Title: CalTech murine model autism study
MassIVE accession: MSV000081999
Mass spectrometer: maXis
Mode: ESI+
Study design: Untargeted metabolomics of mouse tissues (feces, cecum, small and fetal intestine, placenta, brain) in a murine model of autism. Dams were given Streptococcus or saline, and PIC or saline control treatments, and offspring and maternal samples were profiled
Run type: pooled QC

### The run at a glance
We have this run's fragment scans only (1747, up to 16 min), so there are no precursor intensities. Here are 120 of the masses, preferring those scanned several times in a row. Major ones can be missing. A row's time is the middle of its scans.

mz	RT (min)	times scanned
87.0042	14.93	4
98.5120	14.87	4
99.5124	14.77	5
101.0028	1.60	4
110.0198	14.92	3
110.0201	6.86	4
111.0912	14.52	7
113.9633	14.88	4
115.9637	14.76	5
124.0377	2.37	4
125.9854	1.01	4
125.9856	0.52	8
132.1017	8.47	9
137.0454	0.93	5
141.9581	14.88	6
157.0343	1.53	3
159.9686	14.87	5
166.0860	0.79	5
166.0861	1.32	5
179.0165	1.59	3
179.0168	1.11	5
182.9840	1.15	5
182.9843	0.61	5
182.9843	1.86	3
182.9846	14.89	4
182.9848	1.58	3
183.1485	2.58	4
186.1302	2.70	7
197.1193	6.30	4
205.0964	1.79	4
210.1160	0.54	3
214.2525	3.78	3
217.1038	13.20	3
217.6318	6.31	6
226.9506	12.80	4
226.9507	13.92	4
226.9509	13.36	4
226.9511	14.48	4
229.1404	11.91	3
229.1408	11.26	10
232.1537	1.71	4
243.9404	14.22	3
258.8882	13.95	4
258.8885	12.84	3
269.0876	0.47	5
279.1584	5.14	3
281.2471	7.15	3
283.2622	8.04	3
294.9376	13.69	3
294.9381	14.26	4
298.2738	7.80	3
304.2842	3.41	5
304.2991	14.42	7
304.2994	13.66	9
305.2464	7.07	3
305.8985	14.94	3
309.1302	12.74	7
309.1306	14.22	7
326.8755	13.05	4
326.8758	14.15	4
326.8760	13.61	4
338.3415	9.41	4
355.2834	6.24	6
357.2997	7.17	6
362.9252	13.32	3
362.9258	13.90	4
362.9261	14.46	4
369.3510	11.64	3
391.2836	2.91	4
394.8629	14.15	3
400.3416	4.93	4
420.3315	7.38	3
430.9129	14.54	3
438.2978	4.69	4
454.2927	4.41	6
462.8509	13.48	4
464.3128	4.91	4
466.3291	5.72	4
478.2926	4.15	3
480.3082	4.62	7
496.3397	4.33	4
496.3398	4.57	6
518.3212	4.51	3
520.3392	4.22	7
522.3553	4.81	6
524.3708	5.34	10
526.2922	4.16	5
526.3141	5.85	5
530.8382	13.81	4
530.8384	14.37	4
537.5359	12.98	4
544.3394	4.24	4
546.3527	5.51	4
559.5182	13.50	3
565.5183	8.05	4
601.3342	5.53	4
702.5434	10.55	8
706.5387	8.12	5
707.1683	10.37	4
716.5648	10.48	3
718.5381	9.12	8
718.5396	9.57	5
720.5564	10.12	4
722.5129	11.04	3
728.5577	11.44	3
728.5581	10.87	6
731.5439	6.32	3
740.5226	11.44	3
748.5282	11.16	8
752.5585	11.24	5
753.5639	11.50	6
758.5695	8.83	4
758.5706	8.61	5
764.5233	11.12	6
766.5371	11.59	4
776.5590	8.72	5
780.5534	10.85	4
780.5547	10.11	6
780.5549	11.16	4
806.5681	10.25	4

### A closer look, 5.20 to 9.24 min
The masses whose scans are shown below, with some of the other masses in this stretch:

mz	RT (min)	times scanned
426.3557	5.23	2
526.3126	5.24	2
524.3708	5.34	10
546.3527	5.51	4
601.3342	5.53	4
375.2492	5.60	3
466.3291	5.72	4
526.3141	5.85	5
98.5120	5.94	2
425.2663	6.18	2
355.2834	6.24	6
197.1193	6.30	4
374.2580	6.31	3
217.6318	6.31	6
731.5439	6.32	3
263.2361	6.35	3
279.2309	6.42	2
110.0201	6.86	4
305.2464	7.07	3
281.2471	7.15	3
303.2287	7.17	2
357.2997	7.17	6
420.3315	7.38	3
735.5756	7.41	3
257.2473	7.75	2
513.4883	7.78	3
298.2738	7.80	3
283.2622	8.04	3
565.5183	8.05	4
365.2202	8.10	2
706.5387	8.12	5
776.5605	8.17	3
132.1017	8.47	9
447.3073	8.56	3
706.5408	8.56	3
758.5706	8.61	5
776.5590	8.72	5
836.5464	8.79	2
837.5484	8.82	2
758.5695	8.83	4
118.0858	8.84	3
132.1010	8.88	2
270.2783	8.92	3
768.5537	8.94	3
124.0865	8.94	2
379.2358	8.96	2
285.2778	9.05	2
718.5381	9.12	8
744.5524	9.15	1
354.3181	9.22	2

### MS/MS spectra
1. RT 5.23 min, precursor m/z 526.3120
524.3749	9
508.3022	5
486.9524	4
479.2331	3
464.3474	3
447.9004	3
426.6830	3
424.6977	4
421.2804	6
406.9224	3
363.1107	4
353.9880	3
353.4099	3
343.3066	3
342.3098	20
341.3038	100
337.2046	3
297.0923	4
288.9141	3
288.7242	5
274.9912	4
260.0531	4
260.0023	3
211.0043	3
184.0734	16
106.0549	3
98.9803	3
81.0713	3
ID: Likely the lipid LPS 18:0 (C24H48NO9P, [M+H]+).

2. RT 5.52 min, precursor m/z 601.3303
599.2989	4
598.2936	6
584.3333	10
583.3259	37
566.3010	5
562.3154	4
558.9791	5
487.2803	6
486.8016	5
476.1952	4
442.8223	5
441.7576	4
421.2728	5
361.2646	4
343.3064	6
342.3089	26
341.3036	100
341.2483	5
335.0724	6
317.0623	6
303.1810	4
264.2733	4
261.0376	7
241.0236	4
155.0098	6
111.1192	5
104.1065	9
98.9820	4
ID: Assigned ions: 583.3259 C27H52O11P+, 341.3036 C21H41O3+. Likely the lipid LPI 18:0 (C27H53O12P, [M+H]+).

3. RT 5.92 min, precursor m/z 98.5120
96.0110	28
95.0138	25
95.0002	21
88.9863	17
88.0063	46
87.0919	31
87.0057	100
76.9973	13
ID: No annotation.

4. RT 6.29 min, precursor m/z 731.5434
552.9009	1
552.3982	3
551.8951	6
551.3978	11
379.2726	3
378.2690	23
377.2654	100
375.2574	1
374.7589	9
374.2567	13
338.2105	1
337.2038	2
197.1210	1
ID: Ion formula C42H76NaO8+; adduct and structure open.

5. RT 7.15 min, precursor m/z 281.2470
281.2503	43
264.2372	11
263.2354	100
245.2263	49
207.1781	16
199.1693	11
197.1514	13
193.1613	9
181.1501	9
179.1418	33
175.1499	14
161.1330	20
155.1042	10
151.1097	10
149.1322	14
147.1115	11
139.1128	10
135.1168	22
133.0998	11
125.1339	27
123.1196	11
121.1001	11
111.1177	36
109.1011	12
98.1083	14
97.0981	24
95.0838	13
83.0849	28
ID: Ion formula C18H33O2+; adduct and structure open. Likely class: Fatty Acyls.

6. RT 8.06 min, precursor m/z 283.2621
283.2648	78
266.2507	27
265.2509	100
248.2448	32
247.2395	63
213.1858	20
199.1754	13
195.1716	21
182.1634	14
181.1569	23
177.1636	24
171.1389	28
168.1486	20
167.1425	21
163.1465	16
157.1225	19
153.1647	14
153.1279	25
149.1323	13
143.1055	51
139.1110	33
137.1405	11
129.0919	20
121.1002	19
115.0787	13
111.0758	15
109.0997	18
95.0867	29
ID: Assigned ions: 265.2509 C18H33O+, 247.2395 C18H31+, 143.1055 C8H15O2+, 139.1110 C9H15O+. Ion formula C18H35O2+; adduct and structure open. May be an in-source fragment.

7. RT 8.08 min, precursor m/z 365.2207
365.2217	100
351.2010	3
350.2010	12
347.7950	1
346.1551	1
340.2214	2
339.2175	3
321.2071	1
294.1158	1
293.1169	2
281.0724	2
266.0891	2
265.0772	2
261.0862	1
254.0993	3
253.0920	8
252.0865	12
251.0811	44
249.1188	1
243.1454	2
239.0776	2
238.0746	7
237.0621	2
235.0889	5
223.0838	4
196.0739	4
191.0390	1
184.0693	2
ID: Likely formula C23H28N2O2 ([M+H]+, ion C23H29N2O2+). A better scan would help confirm this.
Possible structures for C23H28N2O2 [M+H]+ (probability): CCCCNc1ccc(N(C)CCCC)c2c1C(=O)c1ccccc1C2=O (in silico): 0.04; 1-(methylamino)-4-(octylamino)anthracene-9,10-dione, CCCCCCCCNc1ccc(NC)c2c1C(=O)c1ccccc1C2=O: 0.03; CC(C)CNc1ccc(N(C)CC(C)C)c2c1C(=O)c1ccccc1C2=O (in silico): 0.03; not listed: 0.90

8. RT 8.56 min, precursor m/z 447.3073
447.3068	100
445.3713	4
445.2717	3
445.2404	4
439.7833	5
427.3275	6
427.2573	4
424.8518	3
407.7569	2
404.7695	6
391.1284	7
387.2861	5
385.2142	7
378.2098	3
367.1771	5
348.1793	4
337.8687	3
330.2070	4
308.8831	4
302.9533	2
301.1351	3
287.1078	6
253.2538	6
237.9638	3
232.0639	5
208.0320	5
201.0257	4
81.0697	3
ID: Losses from the precursor: C2H4O2 to 387.2861. Tentative composition C25H44NaO5+. This ion alone may not settle the call.

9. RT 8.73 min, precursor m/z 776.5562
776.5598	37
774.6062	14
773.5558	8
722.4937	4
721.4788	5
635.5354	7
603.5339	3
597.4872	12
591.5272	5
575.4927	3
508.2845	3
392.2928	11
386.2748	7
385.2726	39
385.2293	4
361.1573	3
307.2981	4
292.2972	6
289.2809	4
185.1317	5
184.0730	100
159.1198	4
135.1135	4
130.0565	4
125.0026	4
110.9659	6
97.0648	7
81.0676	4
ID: Fragments: 292.2972 C20H38N+, 185.1317 C14H17+, 184.0730 C5H15NO4P+, 97.0648 C6H9O+. Tentative composition C45H79NO7P+. Likely class: Glycerophospholipids.

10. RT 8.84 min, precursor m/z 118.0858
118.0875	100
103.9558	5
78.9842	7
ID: Tentative composition C5H12NO2+. A better scan would help confirm this.

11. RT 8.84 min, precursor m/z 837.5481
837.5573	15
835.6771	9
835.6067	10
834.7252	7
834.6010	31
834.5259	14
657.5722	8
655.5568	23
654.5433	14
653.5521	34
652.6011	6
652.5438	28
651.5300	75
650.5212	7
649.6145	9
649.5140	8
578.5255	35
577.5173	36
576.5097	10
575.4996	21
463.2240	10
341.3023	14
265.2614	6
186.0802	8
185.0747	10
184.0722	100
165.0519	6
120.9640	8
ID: Likely the lipid PS 40:6 (C46H78NO10P, [M+H]+). The selected precursor is its M+1 isotope peak.

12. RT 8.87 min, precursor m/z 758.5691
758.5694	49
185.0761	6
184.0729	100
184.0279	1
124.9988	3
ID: Tentatively the lipid PC 34:2 (C42H80NO8P, [M+H]+).

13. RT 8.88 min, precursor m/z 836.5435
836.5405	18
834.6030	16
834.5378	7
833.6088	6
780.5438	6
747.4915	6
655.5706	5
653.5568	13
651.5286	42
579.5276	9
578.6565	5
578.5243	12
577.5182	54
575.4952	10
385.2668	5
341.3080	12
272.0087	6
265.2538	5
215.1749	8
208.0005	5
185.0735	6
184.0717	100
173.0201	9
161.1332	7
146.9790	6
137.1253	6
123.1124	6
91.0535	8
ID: Likely formula C46H78NO10P ([M+H]+, ion C46H79NO10P+). Likely class: Glycerophospholipids.

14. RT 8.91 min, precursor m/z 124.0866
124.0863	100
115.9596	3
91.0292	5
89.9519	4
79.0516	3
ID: Likely formula C6H9N3 ([M+H]+, ion C6H10N3+).

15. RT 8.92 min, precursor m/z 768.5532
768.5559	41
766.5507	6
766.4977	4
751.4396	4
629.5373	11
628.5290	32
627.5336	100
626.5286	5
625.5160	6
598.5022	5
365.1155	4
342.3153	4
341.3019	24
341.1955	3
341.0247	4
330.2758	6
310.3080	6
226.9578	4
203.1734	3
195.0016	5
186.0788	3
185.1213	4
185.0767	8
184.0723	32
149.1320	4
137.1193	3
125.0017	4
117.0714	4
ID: Assigned product ions: 628.5290 C40H70NO4+, 627.5336 C41H71O4+, 626.5286 C37H73NO4P+, 341.3019 C21H41O3+, 310.3080 C20H40NO+, 184.0723 C5H15NO4P+. Ion formula C43H79NO8P+; adduct and structure open. Likely class: Glycerophospholipids.

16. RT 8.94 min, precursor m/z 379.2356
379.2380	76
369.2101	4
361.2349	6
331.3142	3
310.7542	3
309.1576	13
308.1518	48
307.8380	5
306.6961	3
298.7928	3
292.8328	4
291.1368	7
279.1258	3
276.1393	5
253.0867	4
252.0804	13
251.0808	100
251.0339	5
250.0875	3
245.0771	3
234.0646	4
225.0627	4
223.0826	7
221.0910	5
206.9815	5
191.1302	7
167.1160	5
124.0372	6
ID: Likely formula C24H30N2O2 ([M+H]+, ion C24H31N2O2+). A better scan would help confirm this.
Possible structures for C24H30N2O2 [M+H]+ (probability): 1,4-bis(pentylamino)anthracene-9,10-dione, CCCCCNc1ccc(NCCCCC)c2c1C(=O)c1ccccc1C2=O: 0.14; CCCCCNc1ccc(NCCC(C)C)c2c1C(=O)c1ccccc1C2=O (in silico): 0.03; not listed: 0.83

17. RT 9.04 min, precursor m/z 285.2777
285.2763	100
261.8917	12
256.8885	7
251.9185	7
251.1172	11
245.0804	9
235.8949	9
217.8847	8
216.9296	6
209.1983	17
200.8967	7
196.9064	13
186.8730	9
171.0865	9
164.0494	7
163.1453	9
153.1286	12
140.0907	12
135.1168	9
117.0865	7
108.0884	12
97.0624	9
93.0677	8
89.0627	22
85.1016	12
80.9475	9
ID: Ion formula C18H37O2+; adduct and structure open. A better scan would help confirm this.

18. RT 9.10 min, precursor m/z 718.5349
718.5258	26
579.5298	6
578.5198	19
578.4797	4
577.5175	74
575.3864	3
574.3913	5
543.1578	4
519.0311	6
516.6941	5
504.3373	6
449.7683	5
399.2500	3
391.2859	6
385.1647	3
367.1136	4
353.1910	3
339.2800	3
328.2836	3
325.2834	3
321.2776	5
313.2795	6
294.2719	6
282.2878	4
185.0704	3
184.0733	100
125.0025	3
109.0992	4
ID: Ion formula C39H77NO8P+; adduct and structure open. Likely class: Glycerophospholipids.

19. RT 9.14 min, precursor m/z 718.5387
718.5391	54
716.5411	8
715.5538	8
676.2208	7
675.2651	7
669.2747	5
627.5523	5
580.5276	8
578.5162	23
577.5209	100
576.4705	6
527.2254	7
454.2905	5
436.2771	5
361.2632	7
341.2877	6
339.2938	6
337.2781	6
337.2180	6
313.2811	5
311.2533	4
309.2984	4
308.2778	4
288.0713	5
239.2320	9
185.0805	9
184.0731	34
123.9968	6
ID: Ion formula C39H77NO8P+; adduct and structure open. Likely class: Glycerophospholipids.

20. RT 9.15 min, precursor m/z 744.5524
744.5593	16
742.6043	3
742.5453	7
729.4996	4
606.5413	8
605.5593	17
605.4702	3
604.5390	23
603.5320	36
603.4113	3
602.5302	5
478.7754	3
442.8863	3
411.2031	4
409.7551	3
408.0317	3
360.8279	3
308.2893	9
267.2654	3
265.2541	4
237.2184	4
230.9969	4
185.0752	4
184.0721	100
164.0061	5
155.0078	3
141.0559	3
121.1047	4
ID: Assigned product ions: 606.5413 C38H72NO4+, 604.5390 C35H75NO4P+, 603.5320 C39H71O4+, 184.0721 C5H15NO4P+. Ion formula C41H79NO8P+; adduct and structure open. Likely class: Glycerophospholipids.

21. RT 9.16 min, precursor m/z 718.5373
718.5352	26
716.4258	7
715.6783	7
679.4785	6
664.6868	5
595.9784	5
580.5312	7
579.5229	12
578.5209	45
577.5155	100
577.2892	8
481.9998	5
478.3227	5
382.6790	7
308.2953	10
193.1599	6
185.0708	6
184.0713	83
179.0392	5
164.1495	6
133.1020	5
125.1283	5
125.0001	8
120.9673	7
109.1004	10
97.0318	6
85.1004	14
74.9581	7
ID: Ion formula C39H77NO8P+; adduct and structure open. Likely class: Glycerophospholipids.

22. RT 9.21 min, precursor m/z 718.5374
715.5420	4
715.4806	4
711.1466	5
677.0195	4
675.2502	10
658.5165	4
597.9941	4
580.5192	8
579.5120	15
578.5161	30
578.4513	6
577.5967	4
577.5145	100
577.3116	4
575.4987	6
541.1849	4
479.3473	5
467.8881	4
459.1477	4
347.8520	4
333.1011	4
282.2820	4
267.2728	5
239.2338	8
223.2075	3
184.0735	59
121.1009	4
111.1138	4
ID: Ion formula C39H77NO8P+; adduct and structure open. Likely class: Glycerophospholipids.

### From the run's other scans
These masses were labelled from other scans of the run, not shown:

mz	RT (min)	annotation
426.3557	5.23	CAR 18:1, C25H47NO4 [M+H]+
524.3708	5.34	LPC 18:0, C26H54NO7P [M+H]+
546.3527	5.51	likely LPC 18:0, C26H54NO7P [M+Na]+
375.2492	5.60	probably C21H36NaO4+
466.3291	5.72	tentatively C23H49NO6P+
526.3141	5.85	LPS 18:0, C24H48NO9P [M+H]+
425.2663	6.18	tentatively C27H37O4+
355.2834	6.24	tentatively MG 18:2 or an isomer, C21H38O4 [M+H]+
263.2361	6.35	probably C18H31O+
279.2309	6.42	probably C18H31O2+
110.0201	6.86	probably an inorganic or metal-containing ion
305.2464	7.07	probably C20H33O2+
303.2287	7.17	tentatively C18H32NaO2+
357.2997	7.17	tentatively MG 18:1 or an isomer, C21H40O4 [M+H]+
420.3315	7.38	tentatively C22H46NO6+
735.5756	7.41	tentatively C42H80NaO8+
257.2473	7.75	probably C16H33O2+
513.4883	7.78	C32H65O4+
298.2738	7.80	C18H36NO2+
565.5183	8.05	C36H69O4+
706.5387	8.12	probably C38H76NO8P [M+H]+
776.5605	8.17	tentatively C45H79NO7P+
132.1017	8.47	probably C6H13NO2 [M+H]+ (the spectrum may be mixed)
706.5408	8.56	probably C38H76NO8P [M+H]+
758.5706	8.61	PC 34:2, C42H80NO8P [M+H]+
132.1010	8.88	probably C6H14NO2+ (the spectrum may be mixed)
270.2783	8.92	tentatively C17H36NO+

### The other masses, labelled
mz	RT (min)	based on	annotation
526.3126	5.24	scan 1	likely LPS 18:0, C24H48NO9P [M+H]+
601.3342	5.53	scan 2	likely LPI 18:0, C27H53O12P [M+H]+
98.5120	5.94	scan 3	unknown
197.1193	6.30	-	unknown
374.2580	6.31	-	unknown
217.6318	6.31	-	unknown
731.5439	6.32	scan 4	C42H76NaO8+
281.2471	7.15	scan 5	C18H33O2+
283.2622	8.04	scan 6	C18H35O2+
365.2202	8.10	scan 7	probably C23H28N2O2 [M+H]+
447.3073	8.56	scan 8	tentatively C25H44NaO5+
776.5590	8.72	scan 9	tentatively C45H79NO7P+
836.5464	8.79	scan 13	probably C46H78NO10P [M+H]+
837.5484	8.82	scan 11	perhaps an isotope peak of C46H79NO10P+
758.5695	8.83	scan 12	tentatively PC 34:2, C42H80NO8P [M+H]+
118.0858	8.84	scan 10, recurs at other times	tentatively C5H12NO2+ (perhaps background, or a peak's tail)
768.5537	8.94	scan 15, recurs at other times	C43H79NO8P+ (perhaps background, or a peak's tail)
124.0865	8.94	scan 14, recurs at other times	probably C6H9N3 [M+H]+ (perhaps background, or a peak's tail)
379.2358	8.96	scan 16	probably C24H30N2O2 [M+H]+
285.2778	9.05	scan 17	probably C18H37O2+
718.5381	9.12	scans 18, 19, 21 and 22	C39H77NO8P+
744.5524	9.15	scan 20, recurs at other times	C41H79NO8P+ (perhaps background, or a peak's tail)
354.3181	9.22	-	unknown